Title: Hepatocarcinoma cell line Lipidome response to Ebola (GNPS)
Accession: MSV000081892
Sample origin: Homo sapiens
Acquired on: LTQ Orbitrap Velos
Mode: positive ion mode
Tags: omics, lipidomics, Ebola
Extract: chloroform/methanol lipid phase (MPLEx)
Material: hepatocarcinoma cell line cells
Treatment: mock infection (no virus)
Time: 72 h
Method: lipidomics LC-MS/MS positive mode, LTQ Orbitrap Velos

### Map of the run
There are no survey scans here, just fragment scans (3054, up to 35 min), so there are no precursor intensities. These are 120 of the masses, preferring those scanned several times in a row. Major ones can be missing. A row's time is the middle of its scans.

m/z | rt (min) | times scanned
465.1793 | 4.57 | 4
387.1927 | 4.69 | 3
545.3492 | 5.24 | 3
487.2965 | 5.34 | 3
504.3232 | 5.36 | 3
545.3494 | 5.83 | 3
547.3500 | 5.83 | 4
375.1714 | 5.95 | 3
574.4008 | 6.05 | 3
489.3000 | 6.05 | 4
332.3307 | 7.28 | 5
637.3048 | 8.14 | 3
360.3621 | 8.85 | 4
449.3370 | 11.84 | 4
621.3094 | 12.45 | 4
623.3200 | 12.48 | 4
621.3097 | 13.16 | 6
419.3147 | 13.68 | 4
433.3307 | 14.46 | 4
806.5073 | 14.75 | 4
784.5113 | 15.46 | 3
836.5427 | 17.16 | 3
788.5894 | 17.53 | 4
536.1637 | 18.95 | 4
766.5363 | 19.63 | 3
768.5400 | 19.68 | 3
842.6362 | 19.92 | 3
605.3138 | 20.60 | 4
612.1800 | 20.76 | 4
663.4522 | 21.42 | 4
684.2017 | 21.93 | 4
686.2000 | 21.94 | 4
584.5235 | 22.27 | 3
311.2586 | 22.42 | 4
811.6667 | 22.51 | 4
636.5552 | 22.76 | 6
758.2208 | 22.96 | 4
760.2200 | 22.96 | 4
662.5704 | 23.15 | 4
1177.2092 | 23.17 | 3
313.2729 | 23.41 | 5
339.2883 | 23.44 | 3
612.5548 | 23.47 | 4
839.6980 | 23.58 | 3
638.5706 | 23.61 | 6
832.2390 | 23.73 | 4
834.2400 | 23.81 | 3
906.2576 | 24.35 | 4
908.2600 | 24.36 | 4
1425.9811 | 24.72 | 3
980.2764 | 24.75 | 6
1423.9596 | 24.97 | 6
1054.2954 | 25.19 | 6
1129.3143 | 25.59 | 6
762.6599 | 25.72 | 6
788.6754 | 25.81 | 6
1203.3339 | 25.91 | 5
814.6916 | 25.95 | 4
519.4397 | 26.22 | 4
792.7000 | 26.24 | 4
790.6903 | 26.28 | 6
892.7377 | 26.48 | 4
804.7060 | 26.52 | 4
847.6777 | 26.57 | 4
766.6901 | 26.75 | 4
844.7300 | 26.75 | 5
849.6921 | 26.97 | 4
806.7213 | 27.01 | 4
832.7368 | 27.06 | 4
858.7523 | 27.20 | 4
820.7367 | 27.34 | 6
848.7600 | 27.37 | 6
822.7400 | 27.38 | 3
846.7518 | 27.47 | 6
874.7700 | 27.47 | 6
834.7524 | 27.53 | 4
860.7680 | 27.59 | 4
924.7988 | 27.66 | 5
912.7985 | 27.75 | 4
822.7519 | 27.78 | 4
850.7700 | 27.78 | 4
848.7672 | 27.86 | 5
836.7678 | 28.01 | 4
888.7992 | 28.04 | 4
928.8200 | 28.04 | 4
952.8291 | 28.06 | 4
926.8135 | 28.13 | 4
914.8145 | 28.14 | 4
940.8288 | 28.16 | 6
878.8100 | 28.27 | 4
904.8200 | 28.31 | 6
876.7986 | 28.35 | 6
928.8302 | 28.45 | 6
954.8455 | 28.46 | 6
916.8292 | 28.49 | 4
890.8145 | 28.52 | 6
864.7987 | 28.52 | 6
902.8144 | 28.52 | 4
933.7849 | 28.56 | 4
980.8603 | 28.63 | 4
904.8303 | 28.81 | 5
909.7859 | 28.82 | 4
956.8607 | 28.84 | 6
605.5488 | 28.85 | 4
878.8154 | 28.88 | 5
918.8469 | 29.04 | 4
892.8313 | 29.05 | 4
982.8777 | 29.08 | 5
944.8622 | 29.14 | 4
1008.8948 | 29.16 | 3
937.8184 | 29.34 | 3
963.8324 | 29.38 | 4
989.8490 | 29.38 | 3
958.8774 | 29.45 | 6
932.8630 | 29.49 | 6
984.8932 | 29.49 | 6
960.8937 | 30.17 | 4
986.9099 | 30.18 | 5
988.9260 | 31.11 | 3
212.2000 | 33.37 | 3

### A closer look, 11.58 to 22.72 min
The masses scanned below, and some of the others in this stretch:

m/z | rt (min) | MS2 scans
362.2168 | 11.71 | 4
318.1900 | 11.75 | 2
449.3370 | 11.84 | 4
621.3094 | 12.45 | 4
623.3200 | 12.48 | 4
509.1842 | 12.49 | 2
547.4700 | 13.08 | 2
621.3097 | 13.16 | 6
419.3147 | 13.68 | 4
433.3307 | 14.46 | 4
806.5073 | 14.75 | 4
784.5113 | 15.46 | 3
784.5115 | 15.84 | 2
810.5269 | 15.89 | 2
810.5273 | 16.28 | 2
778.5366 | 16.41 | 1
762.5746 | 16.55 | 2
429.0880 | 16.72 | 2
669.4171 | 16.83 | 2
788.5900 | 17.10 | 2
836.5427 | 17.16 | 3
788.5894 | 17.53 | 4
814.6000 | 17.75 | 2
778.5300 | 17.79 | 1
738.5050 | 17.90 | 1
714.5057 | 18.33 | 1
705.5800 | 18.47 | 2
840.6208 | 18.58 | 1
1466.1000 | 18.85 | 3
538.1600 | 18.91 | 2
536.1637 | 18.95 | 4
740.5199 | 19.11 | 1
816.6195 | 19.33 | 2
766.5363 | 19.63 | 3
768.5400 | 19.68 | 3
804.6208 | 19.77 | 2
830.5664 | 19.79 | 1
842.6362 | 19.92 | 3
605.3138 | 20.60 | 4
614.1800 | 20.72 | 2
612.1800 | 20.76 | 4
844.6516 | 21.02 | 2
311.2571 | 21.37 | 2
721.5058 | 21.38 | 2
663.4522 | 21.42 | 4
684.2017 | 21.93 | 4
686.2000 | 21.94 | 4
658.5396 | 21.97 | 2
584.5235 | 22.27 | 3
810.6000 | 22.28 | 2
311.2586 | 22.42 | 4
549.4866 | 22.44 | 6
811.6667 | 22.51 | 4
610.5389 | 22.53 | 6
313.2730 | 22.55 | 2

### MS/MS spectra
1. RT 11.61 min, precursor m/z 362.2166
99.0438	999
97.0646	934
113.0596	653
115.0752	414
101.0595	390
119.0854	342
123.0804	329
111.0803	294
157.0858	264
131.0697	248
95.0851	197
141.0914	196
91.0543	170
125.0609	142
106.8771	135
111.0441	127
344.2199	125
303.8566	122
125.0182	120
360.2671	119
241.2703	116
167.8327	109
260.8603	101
C17H32NO7+; most likely C17H28O7 as [M+NH4]+. No structure assigned.
Fragment ions:
  157.0858: C8H13O3+
  141.0914: C8H13O2+
  131.0697: C6H11O3+
  123.0804: C8H11O+
  119.0854: C9H11+
  115.0752: C6H11O2+
  113.0596: C6H9O2+
  111.0803: C7H11O+
  111.0441: C6H7O2+
  101.0595: C5H9O2+
  99.0438: C5H7O2+
  97.0646: C6H9O+
  95.0851: C7H11+
  91.0543: C7H7+

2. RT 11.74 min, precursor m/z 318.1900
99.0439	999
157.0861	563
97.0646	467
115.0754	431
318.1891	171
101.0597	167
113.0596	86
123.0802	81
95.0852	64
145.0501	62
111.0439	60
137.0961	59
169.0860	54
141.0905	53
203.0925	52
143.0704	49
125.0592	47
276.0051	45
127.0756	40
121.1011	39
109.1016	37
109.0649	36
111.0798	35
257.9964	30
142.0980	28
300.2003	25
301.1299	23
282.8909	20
C15H28NO6+; most likely C15H24O6 as [M+NH4]+. No structure assigned.
Fragment ions:
  318.1891: C15H28NO6+ precursor
  169.0860: C9H13O3+ loss of C6H15NO3
  157.0861: C8H13O3+ loss of C7H15NO3
  145.0501: C6H9O4+ loss of C9H19NO2
  143.0704: C7H11O3+ loss of C8H17NO3
  141.0905: C8H13O2+ loss of C7H15NO4
  137.0961: C9H13O+ loss of C6H15NO5
  127.0756: C7H11O2+ loss of C8H17NO4
  125.0592: C7H9O2+ loss of C8H19NO4
  123.0802: C8H11O+ loss of C7H17NO5
  115.0754: C6H11O2+
  113.0596: C6H9O2+
  111.0439: C6H7O2+
  101.0597: C5H9O2+
  99.0439: C5H7O2+
  97.0646: C6H9O+
  95.0852: C7H11+
Possible structures for C15H24O6 [M+NH4]+ (probability):
  11% CC=COC1C(C2COC(C)(C)O2)OC2OC(C)(C)OC21
  89% other

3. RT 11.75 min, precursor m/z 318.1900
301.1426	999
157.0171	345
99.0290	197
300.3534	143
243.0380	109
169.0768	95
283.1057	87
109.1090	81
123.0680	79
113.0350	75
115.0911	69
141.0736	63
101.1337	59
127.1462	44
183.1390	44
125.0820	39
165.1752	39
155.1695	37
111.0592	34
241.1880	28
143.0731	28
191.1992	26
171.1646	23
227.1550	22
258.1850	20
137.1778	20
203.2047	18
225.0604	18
The ion is C15H28NO6+. A better scan would help confirm this. Much of the strong signal is not assigned to this ion.

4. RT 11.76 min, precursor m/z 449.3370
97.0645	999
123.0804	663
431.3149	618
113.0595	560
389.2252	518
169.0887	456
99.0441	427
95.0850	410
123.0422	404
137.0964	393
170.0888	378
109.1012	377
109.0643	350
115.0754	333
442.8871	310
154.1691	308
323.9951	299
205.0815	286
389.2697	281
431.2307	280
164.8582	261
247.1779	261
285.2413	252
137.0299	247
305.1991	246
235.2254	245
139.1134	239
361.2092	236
The ion is C26H45N2O4+. A better scan would help confirm this.
Fragment ions:
  389.2697: C24H37O4+ loss of C2H8N2
  305.1991: C18H27NO3+•
  285.2413: C17H33O3+ loss of C9H12N2O
  169.0887: C12H11N+•
  137.0964: C9H13O+
  123.0804: C8H11O+
  115.0754: C6H11O2+
  113.0595: C6H9O2+
  109.1012: C8H13+
  109.0643: C7H9O+
  99.0441: C5H7O2+
  97.0645: C6H9O+
  95.0850: C7H11+

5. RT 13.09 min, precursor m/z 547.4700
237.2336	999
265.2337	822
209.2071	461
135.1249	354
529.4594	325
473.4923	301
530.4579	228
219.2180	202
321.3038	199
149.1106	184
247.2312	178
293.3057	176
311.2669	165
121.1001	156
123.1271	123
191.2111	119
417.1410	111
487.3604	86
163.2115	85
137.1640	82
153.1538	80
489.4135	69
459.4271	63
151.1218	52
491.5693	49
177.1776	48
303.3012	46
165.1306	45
The ion is C35H63O4+. A better scan would help confirm this. Much of the strong signal is not assigned to this ion.

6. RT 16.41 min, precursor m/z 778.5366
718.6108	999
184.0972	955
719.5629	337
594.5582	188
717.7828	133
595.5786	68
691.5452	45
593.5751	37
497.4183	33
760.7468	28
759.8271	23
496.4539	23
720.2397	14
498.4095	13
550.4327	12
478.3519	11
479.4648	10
Best ion formula, uncertain: C44H77NO8P+.

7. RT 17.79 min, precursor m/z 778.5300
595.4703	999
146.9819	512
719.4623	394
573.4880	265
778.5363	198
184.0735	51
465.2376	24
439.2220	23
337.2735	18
Best ion formula, uncertain: C42H78NNaO8P+. Likely class: Glycerophospholipids.
Fragment ions:
  778.5363: C42H78NNaO8P+ precursor
  719.4623: C39H69NaO8P+ loss of C3H9N
  573.4880: C37H65O4+
  146.9819: C2H5NaO4P+

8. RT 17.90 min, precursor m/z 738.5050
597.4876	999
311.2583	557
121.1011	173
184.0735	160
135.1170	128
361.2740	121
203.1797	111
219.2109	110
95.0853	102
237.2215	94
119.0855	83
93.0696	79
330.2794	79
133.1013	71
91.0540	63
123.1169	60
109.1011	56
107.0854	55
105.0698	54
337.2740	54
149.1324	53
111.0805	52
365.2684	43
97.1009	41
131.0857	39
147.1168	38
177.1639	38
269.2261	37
The ion is C41H73NO8P+. Likely class: Glycerophospholipids.
Fragment ions:
  597.4876: C39H65O4+ loss of C2H8NO4P
  365.2684: C22H37O4+
  361.2740: C23H37O3+
  337.2740: C21H37O3+
  330.2794: C22H36NO+
  311.2583: C19H35O3+
  237.2215: C16H29O+
  219.2109: C16H27+
  203.1797: C15H23+
  184.0735: C5H15NO4P+
  149.1324: C11H17+
  135.1170: C10H15+
  133.1013: C10H13+
  123.1169: C9H15+
  121.1011: C9H13+
  119.0855: C9H11+
  111.0805: C7H11O+
  109.1011: C8H13+
  107.0854: C8H11+
  105.0698: C8H9+
  97.1009: C7H13+
  95.0853: C7H11+
  93.0696: C7H9+
  91.0540: C7H7+

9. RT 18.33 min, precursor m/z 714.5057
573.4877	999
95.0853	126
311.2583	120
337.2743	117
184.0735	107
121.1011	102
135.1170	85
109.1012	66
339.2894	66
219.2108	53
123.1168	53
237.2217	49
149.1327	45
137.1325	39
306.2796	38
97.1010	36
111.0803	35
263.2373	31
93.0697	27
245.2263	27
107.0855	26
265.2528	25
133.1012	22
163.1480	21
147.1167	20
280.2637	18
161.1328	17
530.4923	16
The ion is C39H73NO8P+. Likely class: Glycerophospholipids.
Fragment ions:
  573.4877: C37H65O4+ loss of C2H8NO4P
  339.2894: C21H39O3+
  337.2743: C21H37O3+
  311.2583: C19H35O3+
  237.2217: C16H29O+
  219.2108: C16H27+
  184.0735: C5H15NO4P+
  149.1327: C11H17+
  135.1170: C10H15+
  123.1168: C9H15+
  121.1011: C9H13+
  109.1012: C8H13+
  95.0853: C7H11+

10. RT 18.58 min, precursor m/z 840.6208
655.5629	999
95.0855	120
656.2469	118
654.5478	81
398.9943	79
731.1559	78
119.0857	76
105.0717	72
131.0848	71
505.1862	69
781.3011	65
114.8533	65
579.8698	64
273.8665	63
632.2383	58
By mass alone: 119.0857 C9H11+, 95.0855 C7H11+.

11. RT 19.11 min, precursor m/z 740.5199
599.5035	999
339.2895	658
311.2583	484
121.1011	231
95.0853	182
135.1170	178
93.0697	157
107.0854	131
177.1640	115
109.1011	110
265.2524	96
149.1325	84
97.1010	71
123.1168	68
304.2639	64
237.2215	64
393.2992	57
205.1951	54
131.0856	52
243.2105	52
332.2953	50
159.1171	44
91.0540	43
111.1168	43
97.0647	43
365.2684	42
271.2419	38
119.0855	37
Lipid: PE 36:4 (C41H74NO8P, [M+H]+).
Fragment ions:
  599.5035: C39H67O4+ loss of C2H8NO4P
  393.2992: C24H41O4+
  365.2684: C22H37O4+
  339.2895: C21H39O3+
  332.2953: C22H38NO+
  311.2583: C19H35O3+
  304.2639: C20H34NO+
  265.2524: C18H33O+
  243.2105: C18H27+
  237.2215: C16H29O+
  205.1951: C15H25+
  177.1640: C13H21+
  159.1171: C12H15+
  149.1325: C11H17+
  135.1170: C10H15+
  131.0856: C10H11+
  123.1168: C9H15+
  121.1011: C9H13+
  111.1168: C8H15+
  109.1011: C8H13+
  107.0854: C8H11+
  97.1010: C7H13+
  97.0647: C6H9O+
  95.0853: C7H11+
  93.0697: C7H9+
  91.0540: C7H7+

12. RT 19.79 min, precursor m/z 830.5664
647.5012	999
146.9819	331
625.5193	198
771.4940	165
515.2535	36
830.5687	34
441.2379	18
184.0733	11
C46H82NNaO8P+; most likely C46H82NO8P as [M+Na]+. No structure assigned. Likely class: Glycerophospholipids.
Fragment ions:
  830.5687: C46H82NNaO8P+ precursor
  771.4940: C43H73NaO8P+ loss of C3H9N
  146.9819: C2H5NaO4P+

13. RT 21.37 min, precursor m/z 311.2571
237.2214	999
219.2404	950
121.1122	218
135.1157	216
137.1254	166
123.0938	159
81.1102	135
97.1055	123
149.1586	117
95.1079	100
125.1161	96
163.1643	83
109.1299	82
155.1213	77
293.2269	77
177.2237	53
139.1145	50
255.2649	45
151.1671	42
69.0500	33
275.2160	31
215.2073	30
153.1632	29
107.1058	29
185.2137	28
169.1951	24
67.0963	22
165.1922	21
C19H35O3+; most likely C19H34O3 as [M+H]+. No structure assigned. Much of the strong signal is not assigned to this ion.

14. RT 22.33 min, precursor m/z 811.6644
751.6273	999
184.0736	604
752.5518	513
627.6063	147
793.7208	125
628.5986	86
sphingomyelin; SM 42:3;O2; C47H91N2O6P; [M+H]+.
Fragment ions:
  627.6063: C43H79O2+ loss of C4H13N2O4P
  184.0736: C5H15NO4P+

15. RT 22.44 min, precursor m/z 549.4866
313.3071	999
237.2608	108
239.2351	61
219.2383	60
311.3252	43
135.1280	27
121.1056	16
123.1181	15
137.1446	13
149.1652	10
The ion is C35H65O4+. A better scan would help confirm this.

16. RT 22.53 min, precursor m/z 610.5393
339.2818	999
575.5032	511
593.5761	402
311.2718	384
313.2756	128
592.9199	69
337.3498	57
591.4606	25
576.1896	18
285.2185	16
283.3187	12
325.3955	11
Best ion formula, uncertain: C37H72NO5+. Much of the strong signal is not assigned to this ion.

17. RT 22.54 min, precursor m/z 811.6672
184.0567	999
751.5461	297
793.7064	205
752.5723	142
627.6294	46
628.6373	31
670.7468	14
The ion is C47H92N2O6P+. A better scan would help confirm this. Much of the strong signal is not assigned to this ion.

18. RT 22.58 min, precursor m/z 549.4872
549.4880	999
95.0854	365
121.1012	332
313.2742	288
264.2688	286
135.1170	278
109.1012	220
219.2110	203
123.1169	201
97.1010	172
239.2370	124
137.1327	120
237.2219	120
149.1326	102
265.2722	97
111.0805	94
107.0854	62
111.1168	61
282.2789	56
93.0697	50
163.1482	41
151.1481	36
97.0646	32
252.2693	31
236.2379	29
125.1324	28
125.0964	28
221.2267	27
C35H65O4+; most likely C35H66O5 as [M+H-H2O]+. No structure assigned. Likely class: Glycerolipids.
Fragment ions:
  549.4880: C35H65O4+ precursor
  313.2742: C19H37O3+
  239.2370: C16H31O+
  237.2219: C16H29O+
  221.2267: C16H29+
  219.2110: C16H27+
  163.1482: C12H19+
  151.1481: C11H19+
  149.1326: C11H17+
  137.1327: C10H17+
  135.1170: C10H15+
  125.1324: C9H17+
  125.0964: C8H13O+
  123.1169: C9H15+
  121.1012: C9H13+
  111.1168: C8H15+
  111.0805: C7H11O+
  109.1012: C8H13+
  107.0854: C8H11+
  97.1010: C7H13+
  97.0646: C6H9O+
  95.0854: C7H11+
  93.0697: C7H9+

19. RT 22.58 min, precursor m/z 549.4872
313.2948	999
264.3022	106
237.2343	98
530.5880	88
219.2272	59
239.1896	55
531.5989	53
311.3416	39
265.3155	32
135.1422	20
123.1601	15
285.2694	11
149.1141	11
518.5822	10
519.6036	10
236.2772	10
The ion is C35H65O4+. A better scan would help confirm this. Much of the strong signal is not assigned to this ion.

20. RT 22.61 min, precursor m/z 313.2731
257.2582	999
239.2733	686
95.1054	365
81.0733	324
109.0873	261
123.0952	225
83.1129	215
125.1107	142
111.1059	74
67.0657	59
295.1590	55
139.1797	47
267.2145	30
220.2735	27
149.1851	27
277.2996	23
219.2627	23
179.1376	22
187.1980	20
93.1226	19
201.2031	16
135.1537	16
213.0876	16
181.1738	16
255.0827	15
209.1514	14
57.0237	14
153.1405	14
Best ion formula, uncertain: C19H37O3+. Much of the strong signal is not assigned to this ion.

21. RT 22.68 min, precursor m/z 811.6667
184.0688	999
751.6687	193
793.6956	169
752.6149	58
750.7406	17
Best ion formula, uncertain: C47H92N2O6P+.

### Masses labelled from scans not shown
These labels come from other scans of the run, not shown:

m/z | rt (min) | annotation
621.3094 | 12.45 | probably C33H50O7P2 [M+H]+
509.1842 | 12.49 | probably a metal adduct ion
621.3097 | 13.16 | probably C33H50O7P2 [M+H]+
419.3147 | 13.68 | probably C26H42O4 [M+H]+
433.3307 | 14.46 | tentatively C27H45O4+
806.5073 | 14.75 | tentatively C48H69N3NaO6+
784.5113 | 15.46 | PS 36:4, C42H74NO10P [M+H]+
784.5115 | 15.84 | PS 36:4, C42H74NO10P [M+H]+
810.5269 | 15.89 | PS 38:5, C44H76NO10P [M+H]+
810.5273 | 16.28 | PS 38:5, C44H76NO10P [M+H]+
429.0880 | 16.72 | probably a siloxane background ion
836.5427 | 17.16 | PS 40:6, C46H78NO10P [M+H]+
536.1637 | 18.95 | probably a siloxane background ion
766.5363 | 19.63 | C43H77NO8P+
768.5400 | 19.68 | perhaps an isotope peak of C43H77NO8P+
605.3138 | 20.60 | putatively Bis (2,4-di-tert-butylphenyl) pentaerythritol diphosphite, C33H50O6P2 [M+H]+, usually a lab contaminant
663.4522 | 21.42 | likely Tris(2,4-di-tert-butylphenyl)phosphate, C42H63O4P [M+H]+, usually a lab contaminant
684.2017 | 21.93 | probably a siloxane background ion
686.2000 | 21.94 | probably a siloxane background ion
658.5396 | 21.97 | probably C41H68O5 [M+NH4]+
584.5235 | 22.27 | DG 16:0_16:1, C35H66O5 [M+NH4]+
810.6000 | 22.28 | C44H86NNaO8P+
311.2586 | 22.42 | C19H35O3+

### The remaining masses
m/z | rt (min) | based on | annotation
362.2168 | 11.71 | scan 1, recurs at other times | probably C17H28O7 [M+NH4]+ (perhaps background, or a peak's tail)
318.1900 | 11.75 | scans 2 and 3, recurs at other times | probably C15H24O6 [M+NH4]+ (perhaps background, or a peak's tail)
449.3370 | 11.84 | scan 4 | probably C26H45N2O4+
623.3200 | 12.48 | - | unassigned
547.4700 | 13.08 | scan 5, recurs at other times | probably C35H63O4+ (the spectrum may be mixed) (perhaps background, or a peak's tail)
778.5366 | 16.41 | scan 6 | tentatively C44H77NO8P+
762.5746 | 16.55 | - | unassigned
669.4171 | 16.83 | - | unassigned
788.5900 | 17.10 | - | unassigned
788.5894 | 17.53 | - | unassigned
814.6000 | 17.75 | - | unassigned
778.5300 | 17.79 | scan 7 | tentatively C42H78NNaO8P+
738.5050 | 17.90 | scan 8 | C41H73NO8P+
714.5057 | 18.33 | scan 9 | C39H73NO8P+
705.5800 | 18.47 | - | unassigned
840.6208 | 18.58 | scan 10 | unassigned
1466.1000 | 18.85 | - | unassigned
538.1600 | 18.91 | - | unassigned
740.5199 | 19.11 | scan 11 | PE 36:4, C41H74NO8P [M+H]+
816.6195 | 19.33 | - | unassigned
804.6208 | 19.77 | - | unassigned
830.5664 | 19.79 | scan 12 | probably C46H82NO8P [M+Na]+
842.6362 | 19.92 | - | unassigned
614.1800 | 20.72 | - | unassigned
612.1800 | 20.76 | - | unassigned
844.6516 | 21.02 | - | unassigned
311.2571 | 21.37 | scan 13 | probably C19H34O3 [M+H]+ (the spectrum may be mixed)
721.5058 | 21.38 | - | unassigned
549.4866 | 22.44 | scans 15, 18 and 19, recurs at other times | probably C35H66O5 [M+H-H2O]+ (perhaps background, or a peak's tail)
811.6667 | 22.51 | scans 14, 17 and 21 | SM 42:3;O2, C47H91N2O6P [M+H]+
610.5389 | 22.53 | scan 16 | tentatively C37H72NO5+ (the spectrum may be mixed)
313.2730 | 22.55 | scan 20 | tentatively C19H37O3+ (the spectrum may be mixed)